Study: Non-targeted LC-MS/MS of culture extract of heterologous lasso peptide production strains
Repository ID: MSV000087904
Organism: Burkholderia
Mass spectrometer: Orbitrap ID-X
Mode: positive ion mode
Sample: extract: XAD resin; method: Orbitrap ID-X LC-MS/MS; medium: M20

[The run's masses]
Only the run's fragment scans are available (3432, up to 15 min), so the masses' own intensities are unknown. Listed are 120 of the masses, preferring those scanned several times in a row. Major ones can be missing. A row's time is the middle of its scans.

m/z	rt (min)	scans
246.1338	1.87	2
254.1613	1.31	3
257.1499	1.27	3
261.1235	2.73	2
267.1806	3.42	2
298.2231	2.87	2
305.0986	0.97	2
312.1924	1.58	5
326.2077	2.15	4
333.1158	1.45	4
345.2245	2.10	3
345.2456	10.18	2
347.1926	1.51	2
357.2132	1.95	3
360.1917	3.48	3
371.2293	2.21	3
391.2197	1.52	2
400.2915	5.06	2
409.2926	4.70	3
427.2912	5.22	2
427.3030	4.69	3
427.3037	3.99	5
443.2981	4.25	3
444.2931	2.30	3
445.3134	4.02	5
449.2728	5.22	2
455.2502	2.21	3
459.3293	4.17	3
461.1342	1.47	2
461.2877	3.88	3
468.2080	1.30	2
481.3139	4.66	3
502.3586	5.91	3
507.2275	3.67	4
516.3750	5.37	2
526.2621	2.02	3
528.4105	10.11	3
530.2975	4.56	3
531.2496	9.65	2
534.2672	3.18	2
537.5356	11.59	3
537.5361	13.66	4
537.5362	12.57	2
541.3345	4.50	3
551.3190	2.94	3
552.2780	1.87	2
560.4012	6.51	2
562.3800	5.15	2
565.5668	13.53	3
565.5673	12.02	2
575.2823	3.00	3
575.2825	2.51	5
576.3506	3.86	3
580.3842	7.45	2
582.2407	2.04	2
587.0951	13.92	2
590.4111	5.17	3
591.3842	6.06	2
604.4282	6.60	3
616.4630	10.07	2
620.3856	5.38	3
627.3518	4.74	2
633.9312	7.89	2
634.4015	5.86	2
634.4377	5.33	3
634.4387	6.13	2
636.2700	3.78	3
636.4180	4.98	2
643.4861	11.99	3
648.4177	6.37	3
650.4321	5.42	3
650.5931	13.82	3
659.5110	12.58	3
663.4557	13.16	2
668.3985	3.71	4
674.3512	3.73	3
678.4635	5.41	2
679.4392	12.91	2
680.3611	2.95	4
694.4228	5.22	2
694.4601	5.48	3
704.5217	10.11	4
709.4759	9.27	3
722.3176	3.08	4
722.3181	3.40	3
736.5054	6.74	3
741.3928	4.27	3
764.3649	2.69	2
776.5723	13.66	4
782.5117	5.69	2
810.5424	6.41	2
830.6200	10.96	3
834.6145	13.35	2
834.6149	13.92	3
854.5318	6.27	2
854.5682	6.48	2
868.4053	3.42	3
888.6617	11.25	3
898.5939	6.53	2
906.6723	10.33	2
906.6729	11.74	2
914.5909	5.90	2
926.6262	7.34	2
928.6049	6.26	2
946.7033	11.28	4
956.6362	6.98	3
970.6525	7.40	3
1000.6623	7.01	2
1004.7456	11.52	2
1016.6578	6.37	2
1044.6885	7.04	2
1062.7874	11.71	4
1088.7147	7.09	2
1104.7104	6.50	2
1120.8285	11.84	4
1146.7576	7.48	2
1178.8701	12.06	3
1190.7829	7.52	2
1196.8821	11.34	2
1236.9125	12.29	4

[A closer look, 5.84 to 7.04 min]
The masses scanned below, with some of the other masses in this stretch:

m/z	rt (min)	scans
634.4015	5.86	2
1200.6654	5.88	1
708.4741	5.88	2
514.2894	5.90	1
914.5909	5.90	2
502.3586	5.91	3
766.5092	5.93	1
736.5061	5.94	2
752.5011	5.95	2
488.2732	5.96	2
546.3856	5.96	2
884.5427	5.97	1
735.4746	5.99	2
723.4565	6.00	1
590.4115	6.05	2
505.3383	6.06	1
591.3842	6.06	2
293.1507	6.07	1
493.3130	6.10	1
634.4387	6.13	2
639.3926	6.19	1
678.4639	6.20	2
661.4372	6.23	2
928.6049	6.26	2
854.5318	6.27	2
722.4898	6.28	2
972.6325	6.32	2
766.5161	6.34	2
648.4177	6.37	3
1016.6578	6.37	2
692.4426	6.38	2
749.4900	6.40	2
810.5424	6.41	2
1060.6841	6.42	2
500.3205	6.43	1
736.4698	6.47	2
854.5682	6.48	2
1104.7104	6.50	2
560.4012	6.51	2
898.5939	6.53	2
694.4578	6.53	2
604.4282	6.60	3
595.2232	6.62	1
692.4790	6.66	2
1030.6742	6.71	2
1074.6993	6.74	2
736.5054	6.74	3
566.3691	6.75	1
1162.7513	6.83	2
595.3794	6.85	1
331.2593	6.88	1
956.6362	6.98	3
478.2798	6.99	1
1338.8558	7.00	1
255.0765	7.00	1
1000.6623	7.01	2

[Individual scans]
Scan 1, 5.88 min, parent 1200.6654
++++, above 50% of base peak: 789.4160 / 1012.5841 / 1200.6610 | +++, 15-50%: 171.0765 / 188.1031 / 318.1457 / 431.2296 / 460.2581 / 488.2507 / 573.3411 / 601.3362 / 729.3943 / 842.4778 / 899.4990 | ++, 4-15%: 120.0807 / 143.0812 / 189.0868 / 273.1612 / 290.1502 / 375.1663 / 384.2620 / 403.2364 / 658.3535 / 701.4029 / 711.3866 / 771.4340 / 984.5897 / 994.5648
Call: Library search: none. No confident formula. Small ions: 171.0765 C7H11N2O3+, 143.0812 C6H11N2O2+, 120.0807 C8H10N+.

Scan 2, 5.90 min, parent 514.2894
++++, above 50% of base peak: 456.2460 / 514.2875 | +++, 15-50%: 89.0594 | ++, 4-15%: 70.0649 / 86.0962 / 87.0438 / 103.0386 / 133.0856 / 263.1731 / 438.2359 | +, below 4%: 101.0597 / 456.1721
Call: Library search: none. Candidate ion formulas, none certain: C26H41N3NaO6+ 0.21. Small ions: 103.0386 C4H7O3+, 89.0594 C4H9O2+, 87.0438 C4H7O2+, 86.0962 C5H12N+, 70.0649 C4H8N+. Commonly read as 89.0594 (polyethylene glycol unit), though other structures fit.

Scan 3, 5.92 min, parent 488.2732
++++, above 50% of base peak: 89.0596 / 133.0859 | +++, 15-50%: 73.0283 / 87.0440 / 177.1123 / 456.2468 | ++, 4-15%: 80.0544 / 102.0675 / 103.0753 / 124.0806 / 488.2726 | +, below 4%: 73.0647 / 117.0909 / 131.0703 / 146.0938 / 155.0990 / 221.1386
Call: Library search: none. No confident formula. Losses from the precursor: CH4O to 456.2468. Small ions: 89.0596 C4H9O2+, 87.0440 C4H7O2+, 73.0283 C3H5O2+. Commonly read as 89.0596 (polyethylene glycol unit), though other structures fit.

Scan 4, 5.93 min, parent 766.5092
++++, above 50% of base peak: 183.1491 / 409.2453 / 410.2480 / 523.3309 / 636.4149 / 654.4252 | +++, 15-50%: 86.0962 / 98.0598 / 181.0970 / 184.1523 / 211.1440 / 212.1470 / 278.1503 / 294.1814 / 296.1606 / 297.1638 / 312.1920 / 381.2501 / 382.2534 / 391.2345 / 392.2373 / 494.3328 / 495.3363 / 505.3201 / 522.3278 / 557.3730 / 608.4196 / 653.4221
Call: Ion C38H68N7O9+, likely [M+H]+ of C38H67N7O9; structure open. This scan alone may not settle the call.
Peak assignments:
m/z 654.4252 C36H56N5O6+
m/z 653.4221 C32H57N6O8+ loss of C6H11NO
m/z 608.4196 C35H54N5O4+
m/z 522.3278 C26H44N5O6+
m/z 505.3201 C21H43N7O7+•
m/z 409.2453 C20H33N4O5+
m/z 391.2345 C20H31N4O4+
m/z 381.2501 C19H33N4O4+
m/z 297.1638 C23H21+
m/z 294.1814 C15H24N3O3+
m/z 278.1503 C14H20N3O3+
m/z 211.1440 C11H19N2O2+
m/z 183.1491 C10H19N2O+
m/z 181.0970 C9H13N2O2+
m/z 98.0598 C5H8NO+
m/z 86.0962 C5H12N+

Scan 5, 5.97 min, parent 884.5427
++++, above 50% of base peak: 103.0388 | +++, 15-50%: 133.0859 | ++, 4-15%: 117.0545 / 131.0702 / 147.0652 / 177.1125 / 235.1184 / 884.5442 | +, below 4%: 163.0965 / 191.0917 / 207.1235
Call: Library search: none. No confident formula. Small ions: 131.0702 C6H11O3+, 117.0545 C5H9O3+, 103.0388 C4H7O3+.

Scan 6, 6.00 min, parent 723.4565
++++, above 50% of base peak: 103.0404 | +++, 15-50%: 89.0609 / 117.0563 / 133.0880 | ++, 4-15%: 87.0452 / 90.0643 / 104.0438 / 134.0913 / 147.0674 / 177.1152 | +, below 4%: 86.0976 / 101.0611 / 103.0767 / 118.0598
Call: The ion is C32H68NO16+. What was isolated is the M+1 isotope of that ion.

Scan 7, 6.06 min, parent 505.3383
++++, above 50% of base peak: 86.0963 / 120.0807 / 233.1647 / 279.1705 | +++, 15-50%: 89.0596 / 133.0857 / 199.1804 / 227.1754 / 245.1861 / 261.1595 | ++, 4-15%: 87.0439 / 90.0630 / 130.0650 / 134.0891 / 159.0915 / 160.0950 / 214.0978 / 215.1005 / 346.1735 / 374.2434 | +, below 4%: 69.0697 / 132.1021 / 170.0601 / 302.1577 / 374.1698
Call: [M+H]+ of C27H44N4O5; a weak lead is CC(C)CC(N)C(=O)NC(CC(C)C)C(=O)NC(CC(C)C)C(=O)NC(Cc1ccccc1)C(=O)O or something close to it.
Peak assignments:
m/z 374.2434 C21H32N3O3+ loss of C6H13NO2
m/z 279.1705 C15H23N2O3+
m/z 261.1595 C15H21N2O2+
m/z 245.1861 C12H25N2O3+
m/z 233.1647 C14H21N2O+
m/z 227.1754 C12H23N2O2+
m/z 214.0978 C12H12N3O+
m/z 199.1804 C11H23N2O+
m/z 159.0915 C10H11N2+
m/z 130.0650 C9H8N+
m/z 120.0807 C8H10N+
m/z 87.0439 C4H7O2+
m/z 86.0963 C5H12N+
Chance of each structure for C27H44N4O5 [M+H]+:
CC(C)CC(N)C(=O)NC(CC(C)C)C(=O)NC(CC(C)C)C(=O)NC(Cc1ccccc1)C(=O)O: 15%
CCC(C)C(N)C(=O)NC(C(=O)NC(C(=O)NC(Cc1ccccc1)C(=O)O)C(C)CC)C(C)CC: 6%
other: 79%

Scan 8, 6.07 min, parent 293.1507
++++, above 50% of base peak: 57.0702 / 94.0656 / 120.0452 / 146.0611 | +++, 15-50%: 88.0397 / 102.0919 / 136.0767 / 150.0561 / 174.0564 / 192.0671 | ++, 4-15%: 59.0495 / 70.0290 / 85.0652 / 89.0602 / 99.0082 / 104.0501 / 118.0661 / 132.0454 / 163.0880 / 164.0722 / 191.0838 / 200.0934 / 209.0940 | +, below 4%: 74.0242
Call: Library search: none. No confident formula. Small ions: 104.0501 C7H6N+, 102.0919 C5H12NO+, 99.0082 C4H3O3+, 94.0656 C6H8N+, 89.0602 C4H9O2+, 88.0397 C3H6NO2+, 85.0652 C5H9O+, 57.0702 C4H9+.

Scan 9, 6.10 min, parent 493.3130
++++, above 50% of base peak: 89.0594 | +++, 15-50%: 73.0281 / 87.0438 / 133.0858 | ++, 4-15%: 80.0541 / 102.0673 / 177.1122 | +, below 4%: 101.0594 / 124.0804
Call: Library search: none. Candidate ion formulas, none certain: C23H45N2O9+ 0.28. Small ions: 89.0594 C4H9O2+, 87.0438 C4H7O2+, 73.0281 C3H5O2+. Commonly read as 89.0594 (polyethylene glycol unit), though other structures fit.

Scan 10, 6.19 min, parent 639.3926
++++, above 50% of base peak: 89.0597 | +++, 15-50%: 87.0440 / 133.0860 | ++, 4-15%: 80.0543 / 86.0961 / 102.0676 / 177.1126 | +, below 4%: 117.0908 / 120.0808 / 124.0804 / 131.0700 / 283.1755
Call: Ion C29H60NaO13+, likely [M+Na]+ of C29H60O13; structure open. Another ion of the same compound would help confirm this.
Peak assignments:
m/z 177.1126 C8H17O4+
m/z 89.0597 C4H9O2+
m/z 87.0440 C4H7O2+

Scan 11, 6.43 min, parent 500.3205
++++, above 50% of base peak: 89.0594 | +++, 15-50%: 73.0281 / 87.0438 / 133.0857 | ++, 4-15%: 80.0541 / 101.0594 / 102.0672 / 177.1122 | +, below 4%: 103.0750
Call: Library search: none. Candidate ion formulas, none certain: C26H46NO8+ 0.16. Small ions: 89.0594 C4H9O2+, 87.0438 C4H7O2+, 73.0281 C3H5O2+. Commonly read as 89.0594 (polyethylene glycol unit), though other structures fit.

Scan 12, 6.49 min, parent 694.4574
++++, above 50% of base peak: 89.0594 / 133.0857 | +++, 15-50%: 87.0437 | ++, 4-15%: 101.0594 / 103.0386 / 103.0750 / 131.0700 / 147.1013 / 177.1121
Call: Ion C31H68NO15+, likely [M+NH4]+ of C31H64O15; structure open.
Peak assignments:
m/z 177.1121 C8H17O4+
m/z 147.1013 C7H15O3+
m/z 131.0700 C6H11O3+
m/z 103.0750 C5H11O2+
m/z 103.0386 C4H7O3+
m/z 101.0594 C5H9O2+
m/z 89.0594 C4H9O2+
m/z 87.0437 C4H7O2+

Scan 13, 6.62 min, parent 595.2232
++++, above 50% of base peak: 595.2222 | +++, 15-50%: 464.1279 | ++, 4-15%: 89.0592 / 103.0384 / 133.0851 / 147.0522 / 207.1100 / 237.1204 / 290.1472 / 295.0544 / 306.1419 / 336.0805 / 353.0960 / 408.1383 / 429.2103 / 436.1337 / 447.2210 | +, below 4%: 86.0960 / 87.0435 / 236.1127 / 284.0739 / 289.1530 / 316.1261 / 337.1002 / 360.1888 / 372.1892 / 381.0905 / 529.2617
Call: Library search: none. No confident formula. Small ions: 103.0384 C4H7O3+, 89.0592 C4H9O2+, 87.0435 C4H7O2+, 86.0960 C5H12N+. Commonly read as 89.0592 (polyethylene glycol unit), though other structures fit.

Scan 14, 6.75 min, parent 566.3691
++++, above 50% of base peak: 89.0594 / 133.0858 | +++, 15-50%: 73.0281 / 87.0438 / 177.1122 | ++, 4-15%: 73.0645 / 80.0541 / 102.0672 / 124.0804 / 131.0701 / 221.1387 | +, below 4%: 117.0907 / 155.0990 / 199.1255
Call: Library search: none. Candidate ion formulas, none certain: C31H52NO8+ 0.77. Assuming C31H52NO8+: assigned ions: 131.0701 C6H11O3+, 87.0438 C4H7O2+, 73.0645 C4H9O+, 73.0281 C3H5O2+.

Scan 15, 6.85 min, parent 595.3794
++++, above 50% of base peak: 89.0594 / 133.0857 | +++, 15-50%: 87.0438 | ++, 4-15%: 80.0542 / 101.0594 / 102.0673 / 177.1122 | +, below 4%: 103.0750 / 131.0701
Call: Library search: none. No confident formula. Small ions: 89.0594 C4H9O2+, 87.0438 C4H7O2+. Commonly read as 89.0594 (polyethylene glycol unit), though other structures fit.

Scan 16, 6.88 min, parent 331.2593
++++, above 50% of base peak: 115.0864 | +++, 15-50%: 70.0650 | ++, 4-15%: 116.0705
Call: Tentative: 3-hydroxylauroyl ornithine (C17H34N2O4, [M+H]+), CCCCCCCCCC(O)CC(=O)NC(CCCN)C(=O)O, or a close isomer. Chain isomers are possible.
Peak assignments:
m/z 116.0705 C5H10NO2+
m/z 115.0864 C5H11N2O+
m/z 70.0650 C4H8N+

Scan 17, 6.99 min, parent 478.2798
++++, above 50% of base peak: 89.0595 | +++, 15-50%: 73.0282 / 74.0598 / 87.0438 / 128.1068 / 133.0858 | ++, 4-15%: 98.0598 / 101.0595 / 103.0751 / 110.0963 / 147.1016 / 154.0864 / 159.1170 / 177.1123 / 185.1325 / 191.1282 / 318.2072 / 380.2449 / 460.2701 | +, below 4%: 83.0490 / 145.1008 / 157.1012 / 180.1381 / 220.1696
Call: Ion C26H40NO7+, likely [M+H]+ of C26H39NO7; structure open.
Peak assignments:
m/z 460.2701 C26H38NO6+ loss of H2O
m/z 318.2072 C19H28NO3+ loss of C7H12O4
m/z 191.1282 C9H19O4+
m/z 185.1325 C14H17+
m/z 159.1170 C12H15+
m/z 154.0864 C8H12NO2+
m/z 147.1016 C7H15O3+
m/z 128.1068 C7H14NO+
m/z 110.0963 C7H12N+
m/z 103.0751 C5H11O2+
m/z 101.0595 C5H9O2+
m/z 98.0598 C5H8NO+
m/z 87.0438 C4H7O2+
m/z 74.0598 C3H8NO+
m/z 73.0282 C3H5O2+

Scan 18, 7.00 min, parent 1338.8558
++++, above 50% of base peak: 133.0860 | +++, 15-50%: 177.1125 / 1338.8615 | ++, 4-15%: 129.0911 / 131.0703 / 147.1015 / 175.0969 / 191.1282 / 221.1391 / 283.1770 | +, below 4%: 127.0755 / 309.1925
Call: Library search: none. No confident formula. Small ions: 131.0703 C6H11O3+, 129.0911 C7H13O2+.

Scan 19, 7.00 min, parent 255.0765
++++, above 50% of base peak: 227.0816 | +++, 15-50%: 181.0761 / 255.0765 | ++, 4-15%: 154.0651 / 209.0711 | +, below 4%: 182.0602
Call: Ion C14H11N2O3+, likely [M+H]+ of C14H10N2O3; structure open.
Peak assignments:
m/z 255.0765 C14H11N2O3+ precursor
m/z 227.0816 C13H11N2O2+ loss of CO
m/z 209.0711 C13H9N2O+ loss of CH2O2
m/z 181.0761 C12H9N2+ loss of C2H2O3
m/z 154.0651 C11H8N+ loss of C3H3NO3
Chance of each structure for C14H10N2O3 [M+H]+:
9H-Pyrido(3,4-b)indole-3-carboxylic acid, 1-acetyl-, CC(=O)c1nc(C(=O)O)cc2c1[nH]c1ccccc12: 15%
O=C(O)c1cc2c([nH]c3ccccc32)c(C=CO)n1 (in silico): 5%
5-methyl-4-oxo-1H-1,10-phenanthroline-2-carboxylic acid, Cc1cc2cccnc2c2[nH]c(C(=O)O)cc(=O)c12: 3%
other: 77%

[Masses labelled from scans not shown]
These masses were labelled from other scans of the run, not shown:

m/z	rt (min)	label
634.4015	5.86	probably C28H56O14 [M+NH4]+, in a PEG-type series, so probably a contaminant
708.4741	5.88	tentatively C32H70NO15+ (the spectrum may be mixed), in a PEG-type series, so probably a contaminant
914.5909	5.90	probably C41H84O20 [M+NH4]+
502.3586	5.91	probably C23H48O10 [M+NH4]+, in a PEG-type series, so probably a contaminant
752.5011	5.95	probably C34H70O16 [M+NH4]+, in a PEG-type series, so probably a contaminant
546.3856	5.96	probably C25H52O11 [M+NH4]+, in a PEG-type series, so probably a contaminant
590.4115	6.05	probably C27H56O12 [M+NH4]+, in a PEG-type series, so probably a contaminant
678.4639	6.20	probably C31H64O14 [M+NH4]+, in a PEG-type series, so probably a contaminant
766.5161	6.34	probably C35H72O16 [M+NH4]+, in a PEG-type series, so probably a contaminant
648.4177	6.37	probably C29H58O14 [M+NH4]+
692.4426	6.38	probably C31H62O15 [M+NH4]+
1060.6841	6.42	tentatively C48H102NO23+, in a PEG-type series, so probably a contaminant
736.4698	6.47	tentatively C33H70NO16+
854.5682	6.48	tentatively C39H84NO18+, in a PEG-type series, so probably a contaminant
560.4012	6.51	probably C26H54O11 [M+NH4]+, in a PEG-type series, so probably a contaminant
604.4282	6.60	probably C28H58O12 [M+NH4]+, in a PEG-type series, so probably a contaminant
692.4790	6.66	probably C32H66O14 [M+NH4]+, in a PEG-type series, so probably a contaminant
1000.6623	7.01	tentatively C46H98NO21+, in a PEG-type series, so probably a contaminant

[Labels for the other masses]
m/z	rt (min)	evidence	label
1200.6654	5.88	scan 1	no label
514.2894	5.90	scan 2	no label
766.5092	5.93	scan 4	probably C38H67N7O9 [M+H]+
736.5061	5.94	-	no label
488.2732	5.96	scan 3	no label
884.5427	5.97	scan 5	no label
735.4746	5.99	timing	probably [M+H]+ of the molecule that gives 752.5011 (C34H70O16), in a PEG-type series, so probably a contaminant
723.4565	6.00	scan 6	perhaps an isotope peak of C32H68NO16+
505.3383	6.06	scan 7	tentatively CC(C)CC(N)C(=O)NC(CC(C)C)C(=O)NC(CC(C)C)C(=O)NC(Cc1ccccc1)C(=O)O or an isomer, C27H44N4O5 [M+H]+
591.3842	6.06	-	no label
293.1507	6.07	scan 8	no label
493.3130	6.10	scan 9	no label
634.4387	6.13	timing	probably [M+NH4]+ of the molecule that gives 639.3926 (C29H60O13)
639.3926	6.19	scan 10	probably C29H60O13 [M+Na]+
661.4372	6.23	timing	probably [M+H]+ of the molecule that gives 678.4639 (C31H64O14), in a PEG-type series, so probably a contaminant
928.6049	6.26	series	likely an ethoxylated polymer, in a series with steps of C2H4O
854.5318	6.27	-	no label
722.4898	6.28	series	likely an ethoxylated polymer, in a series with steps of C2H4O
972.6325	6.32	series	likely an ethoxylated polymer, in a series with steps of C2H4O
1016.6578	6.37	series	likely an ethoxylated polymer, in a series with steps of C2H4O
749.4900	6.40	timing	probably [M+H]+ of the molecule that gives 766.5161 (C35H72O16), in a PEG-type series, so probably a contaminant
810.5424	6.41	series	likely an ethoxylated polymer, in a series with steps of C2H4O
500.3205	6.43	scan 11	no label
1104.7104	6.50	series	likely an ethoxylated polymer, in a series with steps of C2H4O
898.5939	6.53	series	likely an ethoxylated polymer, in a series with steps of C2H4O
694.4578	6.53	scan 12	probably C31H64O15 [M+NH4]+
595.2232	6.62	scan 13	no label
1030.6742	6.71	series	likely an ethoxylated polymer, in a series with steps of C2H4O
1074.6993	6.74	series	likely an ethoxylated polymer, in a series with steps of C2H4O
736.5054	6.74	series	likely an ethoxylated polymer, in a series with steps of C2H4O
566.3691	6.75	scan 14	no label
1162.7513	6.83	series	likely an ethoxylated polymer, in a series with steps of C2H4O
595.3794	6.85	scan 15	no label
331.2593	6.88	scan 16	tentatively 3-hydroxylauroyl ornithine or an isomer, C17H34N2O4 [M+H]+
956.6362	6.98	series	likely an ethoxylated polymer, in a series with steps of C2H4O
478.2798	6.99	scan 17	probably C26H39NO7 [M+H]+
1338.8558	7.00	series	likely an ethoxylated polymer, in a series with steps of C2H4O
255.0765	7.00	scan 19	probably C14H10N2O3 [M+H]+

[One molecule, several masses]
- At 5.95 min, 2 masses probably come from one molecule, C34H70O16, in a PEG-type series, so probably a contaminant: 752.5011 [M+NH4]+ and 735.4746 [M+H]+.
- At 6.19 min, 2 masses probably come from one molecule, C29H60O13: 639.3926 [M+Na]+ and 634.4387 [M+NH4]+.
- At 6.20 min, 2 masses probably come from one molecule, C31H64O14, in a PEG-type series, so probably a contaminant: 678.4639 [M+NH4]+ and 661.4372 [M+H]+.
- At 6.34 min, 2 masses probably come from one molecule, C35H72O16, in a PEG-type series, so probably a contaminant: 766.5161 [M+NH4]+ and 749.4900 [M+H]+.